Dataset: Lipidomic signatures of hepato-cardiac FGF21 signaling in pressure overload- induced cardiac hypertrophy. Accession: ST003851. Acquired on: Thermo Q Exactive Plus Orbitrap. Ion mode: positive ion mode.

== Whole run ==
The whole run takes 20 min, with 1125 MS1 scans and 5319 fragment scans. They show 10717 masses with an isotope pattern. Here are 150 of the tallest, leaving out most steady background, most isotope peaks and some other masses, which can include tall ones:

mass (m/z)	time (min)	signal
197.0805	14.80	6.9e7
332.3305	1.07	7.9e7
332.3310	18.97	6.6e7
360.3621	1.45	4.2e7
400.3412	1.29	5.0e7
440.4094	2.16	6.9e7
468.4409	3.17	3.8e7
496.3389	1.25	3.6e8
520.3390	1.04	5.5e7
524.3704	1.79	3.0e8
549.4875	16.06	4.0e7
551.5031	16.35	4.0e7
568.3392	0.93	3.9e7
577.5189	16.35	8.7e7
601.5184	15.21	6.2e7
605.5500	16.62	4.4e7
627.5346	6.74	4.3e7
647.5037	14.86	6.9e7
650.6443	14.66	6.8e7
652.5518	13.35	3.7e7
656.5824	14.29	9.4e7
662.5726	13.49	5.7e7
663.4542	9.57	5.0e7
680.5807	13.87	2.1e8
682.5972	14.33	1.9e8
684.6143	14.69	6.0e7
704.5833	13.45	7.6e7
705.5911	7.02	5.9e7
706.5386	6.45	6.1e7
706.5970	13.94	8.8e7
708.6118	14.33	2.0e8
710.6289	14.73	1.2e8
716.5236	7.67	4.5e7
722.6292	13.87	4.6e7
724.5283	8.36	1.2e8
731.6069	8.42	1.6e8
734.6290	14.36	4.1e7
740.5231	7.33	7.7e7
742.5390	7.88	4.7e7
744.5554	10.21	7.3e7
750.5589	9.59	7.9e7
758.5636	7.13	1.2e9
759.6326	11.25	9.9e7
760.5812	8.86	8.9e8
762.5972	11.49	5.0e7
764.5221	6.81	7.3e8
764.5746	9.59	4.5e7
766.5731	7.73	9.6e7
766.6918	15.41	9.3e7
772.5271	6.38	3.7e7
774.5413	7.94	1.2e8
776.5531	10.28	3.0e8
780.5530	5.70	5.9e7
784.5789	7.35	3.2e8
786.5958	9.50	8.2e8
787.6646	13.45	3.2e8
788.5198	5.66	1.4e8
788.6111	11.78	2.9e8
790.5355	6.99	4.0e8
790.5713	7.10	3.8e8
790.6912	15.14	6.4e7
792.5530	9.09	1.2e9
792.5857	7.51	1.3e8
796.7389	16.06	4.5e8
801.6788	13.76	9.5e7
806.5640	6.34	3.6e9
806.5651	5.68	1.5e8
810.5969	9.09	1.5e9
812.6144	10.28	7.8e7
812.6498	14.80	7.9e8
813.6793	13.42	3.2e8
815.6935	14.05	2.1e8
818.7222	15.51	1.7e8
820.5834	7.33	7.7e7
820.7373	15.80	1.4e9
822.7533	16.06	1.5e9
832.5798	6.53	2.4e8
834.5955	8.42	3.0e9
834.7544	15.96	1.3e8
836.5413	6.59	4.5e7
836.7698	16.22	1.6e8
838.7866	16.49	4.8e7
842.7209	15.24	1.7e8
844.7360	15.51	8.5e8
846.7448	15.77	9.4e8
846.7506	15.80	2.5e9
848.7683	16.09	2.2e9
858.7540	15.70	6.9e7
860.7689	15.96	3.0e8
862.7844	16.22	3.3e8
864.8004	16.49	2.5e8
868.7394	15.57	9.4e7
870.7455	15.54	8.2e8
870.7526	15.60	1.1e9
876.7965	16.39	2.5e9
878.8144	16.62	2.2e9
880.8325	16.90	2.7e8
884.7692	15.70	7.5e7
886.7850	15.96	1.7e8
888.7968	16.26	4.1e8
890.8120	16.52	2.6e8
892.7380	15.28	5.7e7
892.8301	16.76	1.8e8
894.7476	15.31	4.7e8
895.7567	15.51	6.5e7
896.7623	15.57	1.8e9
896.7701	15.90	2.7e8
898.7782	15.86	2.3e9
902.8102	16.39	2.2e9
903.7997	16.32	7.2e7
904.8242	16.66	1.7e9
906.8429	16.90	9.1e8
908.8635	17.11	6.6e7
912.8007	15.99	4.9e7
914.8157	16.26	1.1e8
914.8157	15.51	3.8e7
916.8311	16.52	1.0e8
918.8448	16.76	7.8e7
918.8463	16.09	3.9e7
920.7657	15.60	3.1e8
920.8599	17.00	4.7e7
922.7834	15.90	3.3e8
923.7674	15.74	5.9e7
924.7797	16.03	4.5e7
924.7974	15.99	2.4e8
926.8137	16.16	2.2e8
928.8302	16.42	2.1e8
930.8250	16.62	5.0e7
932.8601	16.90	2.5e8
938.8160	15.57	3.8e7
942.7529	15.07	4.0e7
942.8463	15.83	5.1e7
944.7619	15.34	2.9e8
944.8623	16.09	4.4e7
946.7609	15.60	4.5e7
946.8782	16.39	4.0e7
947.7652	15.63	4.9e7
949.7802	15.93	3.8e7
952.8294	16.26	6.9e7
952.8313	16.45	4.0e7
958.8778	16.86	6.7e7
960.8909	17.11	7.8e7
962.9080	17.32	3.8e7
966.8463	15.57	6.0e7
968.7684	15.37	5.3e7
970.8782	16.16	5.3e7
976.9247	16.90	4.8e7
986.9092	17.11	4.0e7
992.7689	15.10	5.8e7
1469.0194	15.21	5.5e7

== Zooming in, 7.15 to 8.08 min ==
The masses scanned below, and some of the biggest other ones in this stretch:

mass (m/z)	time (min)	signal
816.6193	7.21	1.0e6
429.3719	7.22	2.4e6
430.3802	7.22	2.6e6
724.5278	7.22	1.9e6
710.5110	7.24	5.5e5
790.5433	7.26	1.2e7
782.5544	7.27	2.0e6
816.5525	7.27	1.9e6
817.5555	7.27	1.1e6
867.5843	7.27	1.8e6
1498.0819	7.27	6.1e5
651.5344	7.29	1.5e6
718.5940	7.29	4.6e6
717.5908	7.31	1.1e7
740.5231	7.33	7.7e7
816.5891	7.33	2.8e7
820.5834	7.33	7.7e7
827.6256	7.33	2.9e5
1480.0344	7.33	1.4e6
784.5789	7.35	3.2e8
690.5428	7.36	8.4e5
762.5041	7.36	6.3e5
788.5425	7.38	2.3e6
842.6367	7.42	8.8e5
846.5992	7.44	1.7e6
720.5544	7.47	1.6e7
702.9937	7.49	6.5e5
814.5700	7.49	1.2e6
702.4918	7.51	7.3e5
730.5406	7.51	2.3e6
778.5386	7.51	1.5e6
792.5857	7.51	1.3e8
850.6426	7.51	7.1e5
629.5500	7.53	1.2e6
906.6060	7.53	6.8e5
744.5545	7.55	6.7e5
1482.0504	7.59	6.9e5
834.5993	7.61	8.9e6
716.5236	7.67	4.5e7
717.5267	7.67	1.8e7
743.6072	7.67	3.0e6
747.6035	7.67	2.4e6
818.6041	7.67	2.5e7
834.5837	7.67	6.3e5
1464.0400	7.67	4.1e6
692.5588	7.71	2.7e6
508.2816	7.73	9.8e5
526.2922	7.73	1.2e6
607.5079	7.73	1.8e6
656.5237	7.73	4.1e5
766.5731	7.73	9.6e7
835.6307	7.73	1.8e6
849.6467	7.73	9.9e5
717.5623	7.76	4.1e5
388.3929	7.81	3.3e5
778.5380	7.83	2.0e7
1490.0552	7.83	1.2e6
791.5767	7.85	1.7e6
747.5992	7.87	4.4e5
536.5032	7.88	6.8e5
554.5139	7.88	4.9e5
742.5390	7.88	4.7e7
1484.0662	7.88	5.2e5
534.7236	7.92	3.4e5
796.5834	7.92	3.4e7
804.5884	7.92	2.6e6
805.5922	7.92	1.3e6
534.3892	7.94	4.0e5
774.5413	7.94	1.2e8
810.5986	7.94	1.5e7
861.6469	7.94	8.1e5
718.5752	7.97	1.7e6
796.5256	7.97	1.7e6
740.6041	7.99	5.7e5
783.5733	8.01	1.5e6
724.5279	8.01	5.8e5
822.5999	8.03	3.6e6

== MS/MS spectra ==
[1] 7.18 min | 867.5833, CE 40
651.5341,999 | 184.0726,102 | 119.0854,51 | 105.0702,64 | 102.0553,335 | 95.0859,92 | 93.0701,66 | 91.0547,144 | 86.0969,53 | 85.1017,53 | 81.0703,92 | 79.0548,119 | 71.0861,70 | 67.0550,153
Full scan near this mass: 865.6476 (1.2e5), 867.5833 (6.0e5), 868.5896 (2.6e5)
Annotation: Ion formula probably C47H84N2O10P+. Another ion of the same compound would help confirm this.
Fragment ions: m/z 67.0550 C5H7+ | m/z 71.0861 C5H11+ | m/z 79.0548 C6H7+ | m/z 81.0703 C6H9+ | m/z 85.1017 C6H13+ | m/z 86.0969 C5H12N+ | m/z 91.0547 C7H7+ | m/z 93.0701 C7H9+ | m/z 95.0859 C7H11+ | m/z 102.0553 C4H8NO2+ | m/z 105.0702 C8H9+ | m/z 119.0854 C9H11+

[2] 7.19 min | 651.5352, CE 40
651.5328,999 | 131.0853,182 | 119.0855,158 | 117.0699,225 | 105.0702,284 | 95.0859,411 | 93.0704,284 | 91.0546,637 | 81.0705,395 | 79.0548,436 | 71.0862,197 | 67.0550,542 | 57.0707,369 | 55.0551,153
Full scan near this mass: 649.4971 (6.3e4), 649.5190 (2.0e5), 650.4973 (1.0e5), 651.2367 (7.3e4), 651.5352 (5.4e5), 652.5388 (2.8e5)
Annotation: Ion formula probably C43H71O4+.
Fragment ions: m/z 55.0551 C4H7+ | m/z 57.0707 C4H9+ | m/z 67.0550 C5H7+ | m/z 71.0862 C5H11+ | m/z 79.0548 C6H7+ | m/z 81.0705 C6H9+ | m/z 91.0546 C7H7+ | m/z 93.0704 C7H9+ | m/z 95.0859 C7H11+ | m/z 105.0702 C8H9+ | m/z 117.0699 C9H9+ | m/z 119.0855 C9H11+ | m/z 131.0853 C10H11+ | m/z 651.5328 precursor

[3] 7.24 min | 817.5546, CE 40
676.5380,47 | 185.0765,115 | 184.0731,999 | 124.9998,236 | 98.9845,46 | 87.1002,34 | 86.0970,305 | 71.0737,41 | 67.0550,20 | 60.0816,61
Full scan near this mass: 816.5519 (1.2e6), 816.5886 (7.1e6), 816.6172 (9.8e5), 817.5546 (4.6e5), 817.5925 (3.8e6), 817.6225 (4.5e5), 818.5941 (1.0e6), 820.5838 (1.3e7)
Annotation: Fragments with one fitting formula: 86.0970 C5H12N+, 60.0816 C3H10N+. The spectrum may be mixed.

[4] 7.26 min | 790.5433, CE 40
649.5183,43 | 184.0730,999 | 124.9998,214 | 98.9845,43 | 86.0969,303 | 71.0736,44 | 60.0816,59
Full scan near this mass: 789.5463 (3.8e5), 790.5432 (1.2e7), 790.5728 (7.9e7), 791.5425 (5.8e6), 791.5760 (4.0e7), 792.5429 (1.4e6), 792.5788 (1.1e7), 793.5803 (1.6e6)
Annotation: Ion formula probably C45H77NO8P+.
Fragment ions: m/z 60.0816 C3H10N+ | m/z 86.0969 C5H12N+ | m/z 98.9845 H4O4P+ | m/z 124.9998 C2H6O4P+ | m/z 184.0730 C5H15NO4P+

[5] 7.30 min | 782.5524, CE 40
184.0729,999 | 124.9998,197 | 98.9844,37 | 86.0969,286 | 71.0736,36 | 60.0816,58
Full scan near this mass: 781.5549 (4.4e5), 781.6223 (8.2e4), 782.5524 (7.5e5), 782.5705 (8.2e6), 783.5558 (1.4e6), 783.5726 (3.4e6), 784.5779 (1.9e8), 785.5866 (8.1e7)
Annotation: Fragments with one fitting formula: 86.0969 C5H12N+, 60.0816 C3H10N+. The spectrum may be mixed.

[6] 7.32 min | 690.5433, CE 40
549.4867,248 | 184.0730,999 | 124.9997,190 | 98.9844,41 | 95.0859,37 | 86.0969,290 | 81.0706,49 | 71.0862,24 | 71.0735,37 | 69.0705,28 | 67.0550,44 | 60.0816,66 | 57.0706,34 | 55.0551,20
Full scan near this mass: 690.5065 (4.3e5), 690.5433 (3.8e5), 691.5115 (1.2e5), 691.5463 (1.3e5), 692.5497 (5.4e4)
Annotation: [M+H]+ of PC O-30:1, C38H76NO7P.
Fragment ions: m/z 60.0816 C3H10N+ | m/z 67.0550 C5H7+ | m/z 81.0706 C6H9+ | m/z 86.0969 C5H12N+ | m/z 98.9844 H4O4P+ | m/z 124.9997 C2H6O4P+ | m/z 184.0730 C5H15NO4P+ | m/z 549.4867 C35H65O4+

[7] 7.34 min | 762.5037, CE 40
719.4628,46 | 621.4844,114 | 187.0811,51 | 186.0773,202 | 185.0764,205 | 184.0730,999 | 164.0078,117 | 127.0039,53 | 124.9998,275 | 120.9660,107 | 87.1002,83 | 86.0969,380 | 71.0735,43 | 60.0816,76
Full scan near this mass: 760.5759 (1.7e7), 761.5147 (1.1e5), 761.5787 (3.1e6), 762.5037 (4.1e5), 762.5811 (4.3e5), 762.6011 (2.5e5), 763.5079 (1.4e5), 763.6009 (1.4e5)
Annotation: Ion formula probably C41H74NNaO8P+. The spectrum may be mixed.
Fragment ions: m/z 60.0816 C3H10N+ | m/z 86.0969 C5H12N+ | m/z 164.0078 C2H8NNaO4P+ | m/z 621.4844 C39H66NaO4+ loss of C2H8NO4P | m/z 719.4628 C39H69NaO8P+ loss of C2H5N

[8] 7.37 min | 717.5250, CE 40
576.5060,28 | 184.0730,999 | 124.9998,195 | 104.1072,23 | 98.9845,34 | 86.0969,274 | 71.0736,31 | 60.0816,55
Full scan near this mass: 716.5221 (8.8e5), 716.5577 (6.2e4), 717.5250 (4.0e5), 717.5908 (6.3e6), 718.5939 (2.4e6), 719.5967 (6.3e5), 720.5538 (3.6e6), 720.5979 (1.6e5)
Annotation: [M+H]+ of PE 34:2, C39H74NO8P. The selected precursor is its M+1 isotope peak. The spectrum may be mixed.

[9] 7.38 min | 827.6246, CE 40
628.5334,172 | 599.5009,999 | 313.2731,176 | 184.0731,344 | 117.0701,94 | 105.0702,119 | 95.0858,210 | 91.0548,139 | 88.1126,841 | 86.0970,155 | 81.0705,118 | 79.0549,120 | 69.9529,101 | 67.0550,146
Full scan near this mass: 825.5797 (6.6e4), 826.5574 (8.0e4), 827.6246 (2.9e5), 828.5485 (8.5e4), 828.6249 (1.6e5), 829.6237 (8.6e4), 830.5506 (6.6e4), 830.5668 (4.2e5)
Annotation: Fragments with one fitting formula: 117.0701 C9H9+, 105.0702 C8H9+, 95.0858 C7H11+, 91.0548 C7H7+, 88.1126 C5H14N+, 86.0970 C5H12N+, 81.0705 C6H9+, 79.0549 C6H7+, 67.0550 C5H7+.

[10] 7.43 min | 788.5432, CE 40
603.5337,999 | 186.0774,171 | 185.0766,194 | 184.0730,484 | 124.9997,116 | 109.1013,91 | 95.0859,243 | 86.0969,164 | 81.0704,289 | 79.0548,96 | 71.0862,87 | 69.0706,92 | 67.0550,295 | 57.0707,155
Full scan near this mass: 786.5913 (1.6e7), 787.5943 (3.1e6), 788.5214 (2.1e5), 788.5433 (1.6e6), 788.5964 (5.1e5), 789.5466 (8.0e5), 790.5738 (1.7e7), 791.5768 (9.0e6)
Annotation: [M+H]+ of PS 36:2, C42H78NO10P (rule-based lipid annotation).
Fragment ions: m/z 57.0707 C4H9+ | m/z 67.0550 C5H7+ | m/z 69.0706 C5H9+ | m/z 71.0862 C5H11+ | m/z 79.0548 C6H7+ | m/z 81.0704 C6H9+ | m/z 95.0859 C7H11+ | m/z 109.1013 C8H13+ | m/z 186.0774 C8H12NO4+ | m/z 603.5337 C39H71O4+ loss of C3H8NO6P

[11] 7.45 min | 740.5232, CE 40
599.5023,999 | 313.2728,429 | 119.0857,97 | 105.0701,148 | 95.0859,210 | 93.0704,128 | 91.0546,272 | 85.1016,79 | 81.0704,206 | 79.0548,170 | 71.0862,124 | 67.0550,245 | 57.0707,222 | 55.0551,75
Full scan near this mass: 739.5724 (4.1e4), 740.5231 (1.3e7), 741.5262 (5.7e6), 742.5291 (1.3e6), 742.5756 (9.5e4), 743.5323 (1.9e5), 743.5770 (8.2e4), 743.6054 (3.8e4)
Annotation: Fragments are those of a phosphatidylethanolamine. Mass fits PE 36:4, C41H74NO8P, as [M+H]+. Only the total of carbons and double bonds is known.
Fragment ions: m/z 55.0551 C4H7+ | m/z 57.0707 C4H9+ | m/z 67.0550 C5H7+ | m/z 71.0862 C5H11+ | m/z 79.0548 C6H7+ | m/z 81.0704 C6H9+ | m/z 85.1016 C6H13+ | m/z 91.0546 C7H7+ | m/z 93.0704 C7H9+ | m/z 95.0859 C7H11+ | m/z 105.0701 C8H9+ | m/z 119.0857 C9H11+ | m/z 313.2728 C19H37O3+ | m/z 599.5023 C39H67O4+ loss of C2H8NO4P

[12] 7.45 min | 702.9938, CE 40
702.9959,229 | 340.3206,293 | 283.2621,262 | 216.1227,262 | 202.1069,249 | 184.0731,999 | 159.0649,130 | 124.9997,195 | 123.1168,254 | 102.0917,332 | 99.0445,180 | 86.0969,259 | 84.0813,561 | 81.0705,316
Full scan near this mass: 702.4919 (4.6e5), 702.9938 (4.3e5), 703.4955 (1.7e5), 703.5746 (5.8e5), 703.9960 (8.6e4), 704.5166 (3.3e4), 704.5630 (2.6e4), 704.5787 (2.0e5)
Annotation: Fragments with one fitting formula: 123.1168 C9H15+, 86.0969 C5H12N+, 84.0813 C5H10N+, 81.0705 C6H9+. Commonly read as 84.0813 (lysine or pipecolate immonium), though other structures fit.

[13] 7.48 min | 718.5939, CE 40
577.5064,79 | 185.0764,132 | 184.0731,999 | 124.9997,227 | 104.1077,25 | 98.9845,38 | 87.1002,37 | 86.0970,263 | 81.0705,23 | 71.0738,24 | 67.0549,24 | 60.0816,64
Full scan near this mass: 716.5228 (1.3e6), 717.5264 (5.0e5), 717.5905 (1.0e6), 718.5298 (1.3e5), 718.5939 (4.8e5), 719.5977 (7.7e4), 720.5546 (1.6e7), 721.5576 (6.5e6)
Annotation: Likely the lipid SM 35:1;O2 (C40H81N2O6P, [M+H]+). The selected precursor is its M+1 isotope peak.

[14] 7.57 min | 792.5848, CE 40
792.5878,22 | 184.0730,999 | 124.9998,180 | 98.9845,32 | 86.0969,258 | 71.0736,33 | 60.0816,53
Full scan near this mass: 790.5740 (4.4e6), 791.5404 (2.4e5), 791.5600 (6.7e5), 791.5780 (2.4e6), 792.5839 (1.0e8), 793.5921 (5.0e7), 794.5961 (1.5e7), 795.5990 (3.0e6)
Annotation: [M+H]+ of PC O-38:6, C46H82NO7P.
Fragment ions: m/z 60.0816 C3H10N+ | m/z 86.0969 C5H12N+ | m/z 124.9998 C2H6O4P+ | m/z 184.0730 C5H15NO4P+ | m/z 792.5878 precursor

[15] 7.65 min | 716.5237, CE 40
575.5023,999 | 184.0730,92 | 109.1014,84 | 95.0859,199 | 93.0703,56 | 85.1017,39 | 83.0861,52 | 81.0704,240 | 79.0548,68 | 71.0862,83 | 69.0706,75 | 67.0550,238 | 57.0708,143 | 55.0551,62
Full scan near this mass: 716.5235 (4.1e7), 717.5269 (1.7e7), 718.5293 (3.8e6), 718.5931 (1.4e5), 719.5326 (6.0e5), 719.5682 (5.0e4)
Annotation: Ion formula C39H75NO8P+; adduct and structure open. Class: Glycerophospholipids.
Fragment ions: m/z 55.0551 C4H7+ | m/z 57.0708 C4H9+ | m/z 67.0550 C5H7+ | m/z 69.0706 C5H9+ | m/z 71.0862 C5H11+ | m/z 79.0548 C6H7+ | m/z 81.0704 C6H9+ | m/z 83.0861 C6H11+ | m/z 93.0703 C7H9+ | m/z 95.0859 C7H11+ | m/z 109.1014 C8H13+ | m/z 184.0730 C5H15NO4P+ | m/z 575.5023 C37H67O4+ loss of C2H8NO4P

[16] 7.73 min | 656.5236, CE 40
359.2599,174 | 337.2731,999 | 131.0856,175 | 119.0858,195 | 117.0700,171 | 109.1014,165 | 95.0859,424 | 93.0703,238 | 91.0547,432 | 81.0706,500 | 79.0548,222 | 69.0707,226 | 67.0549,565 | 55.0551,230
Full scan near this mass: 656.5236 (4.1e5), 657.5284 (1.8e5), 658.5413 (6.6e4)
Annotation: Ion formula C41H70NO5+; adduct and structure open. Class: Glycerolipids.
Fragment ions: m/z 55.0551 C4H7+ | m/z 67.0549 C5H7+ | m/z 69.0707 C5H9+ | m/z 79.0548 C6H7+ | m/z 81.0706 C6H9+ | m/z 91.0547 C7H7+ | m/z 93.0703 C7H9+ | m/z 95.0859 C7H11+ | m/z 109.1014 C8H13+ | m/z 117.0700 C9H9+ | m/z 119.0858 C9H11+ | m/z 131.0856 C10H11+ | m/z 337.2731 C21H37O3+ | m/z 359.2599 C23H35O3+

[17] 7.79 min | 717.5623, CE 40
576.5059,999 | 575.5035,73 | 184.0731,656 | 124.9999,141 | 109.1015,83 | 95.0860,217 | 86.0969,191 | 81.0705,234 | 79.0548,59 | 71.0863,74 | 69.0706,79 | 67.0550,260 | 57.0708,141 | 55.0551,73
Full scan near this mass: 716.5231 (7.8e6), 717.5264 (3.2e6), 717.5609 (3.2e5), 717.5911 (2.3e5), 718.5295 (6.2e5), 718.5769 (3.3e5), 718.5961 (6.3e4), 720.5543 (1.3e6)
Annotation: Fragments with one fitting formula: 109.1015 C8H13+, 95.0860 C7H11+, 86.0969 C5H12N+, 81.0705 C6H9+, 79.0548 C6H7+, 71.0863 C5H11+, 69.0706 C5H9+, 67.0550 C5H7+, 57.0708 C4H9+, 55.0551 C4H7+. The spectrum may be mixed.

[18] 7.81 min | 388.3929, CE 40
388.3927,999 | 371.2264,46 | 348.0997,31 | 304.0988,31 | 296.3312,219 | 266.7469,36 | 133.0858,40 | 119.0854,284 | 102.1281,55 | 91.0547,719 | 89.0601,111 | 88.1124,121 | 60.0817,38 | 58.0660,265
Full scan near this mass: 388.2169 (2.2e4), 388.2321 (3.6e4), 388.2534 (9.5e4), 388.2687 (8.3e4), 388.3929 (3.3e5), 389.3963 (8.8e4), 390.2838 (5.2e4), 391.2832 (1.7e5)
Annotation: Likely N-Benzyldimethylstearyl ammonium, CCCCCCCCCCCCCCCCCC[N+](C)(C)Cc1ccccc1 or a close isomer (C27H50N, [M]+). Class: Benzene and substituted derivatives.
Fragment ions: m/z 58.0660 C3H8N+ | m/z 60.0817 C3H10N+ | m/z 88.1124 C5H14N+ | m/z 91.0547 C7H7+ | m/z 102.1281 C6H16N+ | m/z 119.0854 C9H11+ | m/z 296.3312 C20H42N+ loss of C7H8 | m/z 388.3927 precursor

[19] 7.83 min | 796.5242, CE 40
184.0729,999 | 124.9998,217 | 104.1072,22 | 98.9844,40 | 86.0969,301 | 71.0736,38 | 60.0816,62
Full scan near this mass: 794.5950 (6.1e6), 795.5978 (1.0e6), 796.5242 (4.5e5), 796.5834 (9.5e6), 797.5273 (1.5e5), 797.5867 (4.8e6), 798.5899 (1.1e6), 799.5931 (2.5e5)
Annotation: Ion formula C45H76NNaO7P+; adduct and structure open. Class: Glycerophospholipids. Another ion of the same compound would help confirm this.
Fragment ions: m/z 60.0816 C3H10N+ | m/z 86.0969 C5H12N+

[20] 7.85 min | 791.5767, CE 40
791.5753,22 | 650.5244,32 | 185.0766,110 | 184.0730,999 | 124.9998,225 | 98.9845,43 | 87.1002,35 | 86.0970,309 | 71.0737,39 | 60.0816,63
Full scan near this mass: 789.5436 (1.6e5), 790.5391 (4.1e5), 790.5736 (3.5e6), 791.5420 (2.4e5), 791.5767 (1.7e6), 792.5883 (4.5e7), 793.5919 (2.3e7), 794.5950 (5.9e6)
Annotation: Likely the lipid PC O-38:7 (C46H80NO7P, [M+H]+). The selected precursor is its M+1 isotope peak.

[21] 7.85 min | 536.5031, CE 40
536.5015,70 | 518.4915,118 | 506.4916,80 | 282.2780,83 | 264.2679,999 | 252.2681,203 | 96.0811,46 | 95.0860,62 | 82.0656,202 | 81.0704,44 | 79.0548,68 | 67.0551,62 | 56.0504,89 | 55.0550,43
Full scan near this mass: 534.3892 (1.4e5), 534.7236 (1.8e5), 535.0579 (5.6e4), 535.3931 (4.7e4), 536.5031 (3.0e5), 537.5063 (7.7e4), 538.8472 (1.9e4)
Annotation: Lipid: Cer 18:1;O2/16:1 (C34H65NO3, [M+H]+).
Fragment ions: m/z 55.0550 C4H7+ | m/z 56.0504 C3H6N+ | m/z 67.0551 C5H7+ | m/z 79.0548 C6H7+ | m/z 81.0704 C6H9+ | m/z 82.0656 C5H8N+ | m/z 95.0860 C7H11+ | m/z 96.0811 C6H10N+ | m/z 252.2681 C17H34N+ | m/z 264.2679 C18H34N+ | m/z 506.4916 C33H64NO2+ loss of CH2O | m/z 536.5015 precursor

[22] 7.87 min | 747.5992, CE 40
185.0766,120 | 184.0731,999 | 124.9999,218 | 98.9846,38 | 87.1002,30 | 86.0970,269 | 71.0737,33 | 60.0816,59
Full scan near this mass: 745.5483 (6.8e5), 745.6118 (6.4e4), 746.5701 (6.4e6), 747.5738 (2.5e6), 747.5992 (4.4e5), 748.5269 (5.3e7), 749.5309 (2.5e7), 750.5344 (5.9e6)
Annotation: Fragments with one fitting formula: 86.0970 C5H12N+, 60.0816 C3H10N+. Tentative formulas, best first: C41H84N2O7P+ 0.43. The spectrum may be mixed.

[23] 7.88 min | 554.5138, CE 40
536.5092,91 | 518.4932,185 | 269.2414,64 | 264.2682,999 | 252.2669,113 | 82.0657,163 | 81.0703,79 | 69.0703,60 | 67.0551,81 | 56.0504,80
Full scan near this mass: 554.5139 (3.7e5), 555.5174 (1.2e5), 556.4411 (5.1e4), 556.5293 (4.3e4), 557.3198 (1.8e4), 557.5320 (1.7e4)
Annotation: Likely formula C34H67NO4 ([M+H]+, ion C34H68NO4+). Class: Sphingolipids.
Fragment ions: m/z 56.0504 C3H6N+ | m/z 67.0551 C5H7+ | m/z 69.0703 C5H9+ | m/z 81.0703 C6H9+ | m/z 82.0657 C5H8N+ | m/z 264.2682 C18H34N+ | m/z 518.4932 C34H64NO2+ loss of 2 H2O

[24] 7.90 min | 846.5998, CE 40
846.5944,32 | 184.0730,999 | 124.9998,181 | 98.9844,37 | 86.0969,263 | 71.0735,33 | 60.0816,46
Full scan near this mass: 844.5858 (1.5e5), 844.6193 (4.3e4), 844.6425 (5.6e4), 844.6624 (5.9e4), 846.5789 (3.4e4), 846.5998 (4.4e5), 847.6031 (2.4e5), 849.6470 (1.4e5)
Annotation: Ion formula probably C49H85NO8P+. Class: Glycerophospholipids.
Fragment ions: m/z 60.0816 C3H10N+ | m/z 86.0969 C5H12N+ | m/z 124.9998 C2H6O4P+ | m/z 184.0730 C5H15NO4P+ | m/z 846.5944 precursor

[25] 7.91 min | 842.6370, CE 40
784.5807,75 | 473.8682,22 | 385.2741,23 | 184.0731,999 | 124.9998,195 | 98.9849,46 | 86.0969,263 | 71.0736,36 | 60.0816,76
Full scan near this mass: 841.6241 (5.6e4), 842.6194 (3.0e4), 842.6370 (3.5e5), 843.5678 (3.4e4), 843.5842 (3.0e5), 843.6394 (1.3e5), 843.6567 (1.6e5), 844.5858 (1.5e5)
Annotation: Fragments with one fitting formula: 86.0969 C5H12N+, 60.0816 C3H10N+.

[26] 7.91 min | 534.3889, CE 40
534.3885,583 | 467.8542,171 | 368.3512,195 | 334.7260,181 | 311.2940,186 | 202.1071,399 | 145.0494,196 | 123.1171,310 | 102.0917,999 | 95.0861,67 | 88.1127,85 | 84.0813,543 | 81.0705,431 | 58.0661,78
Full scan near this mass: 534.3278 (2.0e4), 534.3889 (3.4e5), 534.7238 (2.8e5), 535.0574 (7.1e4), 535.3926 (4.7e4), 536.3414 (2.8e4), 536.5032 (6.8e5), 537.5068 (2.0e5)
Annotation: Fragments with one fitting formula: 123.1171 C9H15+, 95.0861 C7H11+, 88.1127 C5H14N+, 84.0813 C5H10N+, 81.0705 C6H9+, 58.0661 C3H8N+. Commonly read as 84.0813 (lysine or pipecolate immonium), though other structures fit. Tentative formulas, best first: C30H52N3O5+ 0.16.

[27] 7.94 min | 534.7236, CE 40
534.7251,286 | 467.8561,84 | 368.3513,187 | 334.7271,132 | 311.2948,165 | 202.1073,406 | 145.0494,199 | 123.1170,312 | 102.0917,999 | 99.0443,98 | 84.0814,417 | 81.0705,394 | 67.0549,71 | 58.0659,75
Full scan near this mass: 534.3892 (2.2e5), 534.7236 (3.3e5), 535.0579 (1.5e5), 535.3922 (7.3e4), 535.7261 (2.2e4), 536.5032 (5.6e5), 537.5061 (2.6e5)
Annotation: Fragments with one fitting formula: 123.1170 C9H15+, 84.0814 C5H10N+, 81.0705 C6H9+, 67.0549 C5H7+, 58.0659 C3H8N+. Commonly read as 84.0814 (lysine or pipecolate immonium), though other structures fit. The spectrum may be mixed.

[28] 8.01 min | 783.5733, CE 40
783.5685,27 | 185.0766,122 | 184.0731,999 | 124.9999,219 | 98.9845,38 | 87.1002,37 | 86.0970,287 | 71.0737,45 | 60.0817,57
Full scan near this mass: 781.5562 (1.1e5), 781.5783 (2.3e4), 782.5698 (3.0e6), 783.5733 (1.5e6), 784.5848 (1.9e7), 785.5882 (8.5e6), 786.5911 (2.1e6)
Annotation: Ion formula probably C42H82NNaO8P+. Class: Glycerophospholipids. The selected precursor is its M+1 isotope peak.

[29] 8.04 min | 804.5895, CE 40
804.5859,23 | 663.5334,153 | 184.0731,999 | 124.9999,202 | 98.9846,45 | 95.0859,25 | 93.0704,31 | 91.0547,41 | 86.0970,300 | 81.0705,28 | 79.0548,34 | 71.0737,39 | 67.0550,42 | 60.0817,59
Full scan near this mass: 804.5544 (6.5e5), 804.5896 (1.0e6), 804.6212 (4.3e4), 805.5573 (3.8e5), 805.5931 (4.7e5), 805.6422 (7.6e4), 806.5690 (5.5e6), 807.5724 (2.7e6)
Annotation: Ion formula probably C47H83NO7P+.
Fragment ions: m/z 60.0817 C3H10N+ | m/z 67.0550 C5H7+ | m/z 86.0970 C5H12N+ | m/z 91.0547 C7H7+ | m/z 98.9846 H4O4P+ | m/z 124.9999 C2H6O4P+ | m/z 184.0731 C5H15NO4P+ | m/z 804.5859 precursor

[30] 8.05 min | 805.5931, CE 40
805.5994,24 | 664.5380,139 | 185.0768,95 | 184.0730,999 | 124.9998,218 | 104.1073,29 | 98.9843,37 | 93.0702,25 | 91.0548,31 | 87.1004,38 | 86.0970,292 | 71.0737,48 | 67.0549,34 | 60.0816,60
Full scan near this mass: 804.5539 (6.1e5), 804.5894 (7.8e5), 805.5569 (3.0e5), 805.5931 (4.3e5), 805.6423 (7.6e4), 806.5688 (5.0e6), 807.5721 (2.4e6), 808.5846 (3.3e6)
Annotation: Fragments with one fitting formula: 86.0970 C5H12N+, 60.0816 C3H10N+.

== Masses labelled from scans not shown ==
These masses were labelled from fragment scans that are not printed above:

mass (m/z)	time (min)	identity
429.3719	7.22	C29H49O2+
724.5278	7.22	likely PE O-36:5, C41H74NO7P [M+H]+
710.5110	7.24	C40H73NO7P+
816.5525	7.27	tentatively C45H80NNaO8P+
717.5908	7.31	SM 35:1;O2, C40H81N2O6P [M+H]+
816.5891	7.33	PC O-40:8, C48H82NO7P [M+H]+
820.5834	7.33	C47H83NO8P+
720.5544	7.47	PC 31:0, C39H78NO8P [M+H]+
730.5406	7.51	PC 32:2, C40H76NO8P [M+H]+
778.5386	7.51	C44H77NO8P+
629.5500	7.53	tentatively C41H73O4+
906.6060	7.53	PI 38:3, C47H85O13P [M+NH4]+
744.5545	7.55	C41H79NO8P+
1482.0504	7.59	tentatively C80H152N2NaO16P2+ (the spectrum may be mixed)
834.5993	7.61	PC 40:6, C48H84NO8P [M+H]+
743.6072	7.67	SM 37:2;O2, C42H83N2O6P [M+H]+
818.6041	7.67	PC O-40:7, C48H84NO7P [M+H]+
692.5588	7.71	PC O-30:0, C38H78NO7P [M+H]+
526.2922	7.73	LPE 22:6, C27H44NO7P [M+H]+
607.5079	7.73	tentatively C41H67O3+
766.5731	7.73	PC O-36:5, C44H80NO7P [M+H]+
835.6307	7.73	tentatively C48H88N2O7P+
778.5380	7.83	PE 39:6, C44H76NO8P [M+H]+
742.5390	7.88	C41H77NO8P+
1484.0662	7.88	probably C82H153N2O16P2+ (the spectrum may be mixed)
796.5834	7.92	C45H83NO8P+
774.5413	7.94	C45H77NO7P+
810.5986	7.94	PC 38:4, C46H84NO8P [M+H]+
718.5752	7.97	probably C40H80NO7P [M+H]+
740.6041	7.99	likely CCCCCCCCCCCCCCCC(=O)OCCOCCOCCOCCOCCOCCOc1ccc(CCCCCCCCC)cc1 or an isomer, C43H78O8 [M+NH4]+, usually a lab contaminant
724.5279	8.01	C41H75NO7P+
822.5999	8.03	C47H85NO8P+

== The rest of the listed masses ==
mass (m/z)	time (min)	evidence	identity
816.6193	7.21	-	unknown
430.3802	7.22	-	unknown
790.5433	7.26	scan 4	tentatively C45H77NO8P+
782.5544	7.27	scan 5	unknown
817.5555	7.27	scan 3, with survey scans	probably an isotope peak of 816.5525
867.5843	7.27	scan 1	tentatively C47H84N2O10P+
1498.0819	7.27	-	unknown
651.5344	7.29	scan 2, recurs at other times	tentatively C43H71O4+ (perhaps background, or a peak's tail)
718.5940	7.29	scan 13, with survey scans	probably an isotope peak of 717.5908
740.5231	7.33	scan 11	PE 36:4, C41H74NO8P [M+H]+
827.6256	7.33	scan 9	unknown
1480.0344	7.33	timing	probably [2M+H]+ of the molecule that gives 740.5231 (PE 36:4)
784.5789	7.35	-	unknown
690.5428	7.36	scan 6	PC O-30:1, C38H76NO7P [M+H]+
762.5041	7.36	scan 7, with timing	probably [M+Na]+ of the molecule that gives 740.5231 (PE 36:4)
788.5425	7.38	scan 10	PS 36:2, C42H78NO10P [M+H]+
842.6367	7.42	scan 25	unknown
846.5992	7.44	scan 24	tentatively C49H85NO8P+
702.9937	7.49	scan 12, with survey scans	probably an isotope peak of 702.4918
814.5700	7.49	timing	probably [M+Na]+ of the molecule that gives 792.5857 (PC O-38:6)
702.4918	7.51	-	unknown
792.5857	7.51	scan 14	PC O-38:6, C46H82NO7P [M+H]+
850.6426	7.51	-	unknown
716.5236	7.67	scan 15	C39H75NO8P+
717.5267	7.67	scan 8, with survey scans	probably an isotope peak of 716.5236
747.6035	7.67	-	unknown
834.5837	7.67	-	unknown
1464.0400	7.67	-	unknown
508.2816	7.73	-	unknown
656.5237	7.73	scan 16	C41H70NO5+
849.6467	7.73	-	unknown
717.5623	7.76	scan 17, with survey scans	probably an isotope peak of 716.5586
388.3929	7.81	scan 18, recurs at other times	likely N-Benzyldimethylstearyl ammonium or an isomer, C27H50N [M]+, usually a lab contaminant (perhaps background, or a peak's tail)
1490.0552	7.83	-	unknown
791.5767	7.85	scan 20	perhaps an isotope peak of C46H81NO7P+
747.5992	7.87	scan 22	unknown
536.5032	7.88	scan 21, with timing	Cer 18:1;O2/16:1, C34H65NO3 [M+H]+, though it may just be [M+H-H2O]+ of the molecule that gives 554.5139 (C34H67NO4)
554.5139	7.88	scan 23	probably C34H67NO4 [M+H]+
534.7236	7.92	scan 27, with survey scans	probably an isotope peak of 534.3892
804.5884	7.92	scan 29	tentatively C47H83NO7P+
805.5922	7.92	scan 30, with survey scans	probably an isotope peak of 804.5884
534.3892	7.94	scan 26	unknown
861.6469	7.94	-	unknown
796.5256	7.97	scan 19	probably C45H76NNaO7P+
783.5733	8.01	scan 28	perhaps an isotope peak of C42H82NNaO8P+

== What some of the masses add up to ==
- At 7.33 min, 3 masses probably come from one molecule, PE 36:4 (C41H74NO8P): 740.5231 [M+H]+, 762.5041 [M+Na]+ and 1480.0344 [2M+H]+.
- At 7.51 min, 2 masses probably come from one molecule, PC O-38:6 (C46H82NO7P): 792.5857 [M+H]+ and 814.5700 [M+Na]+.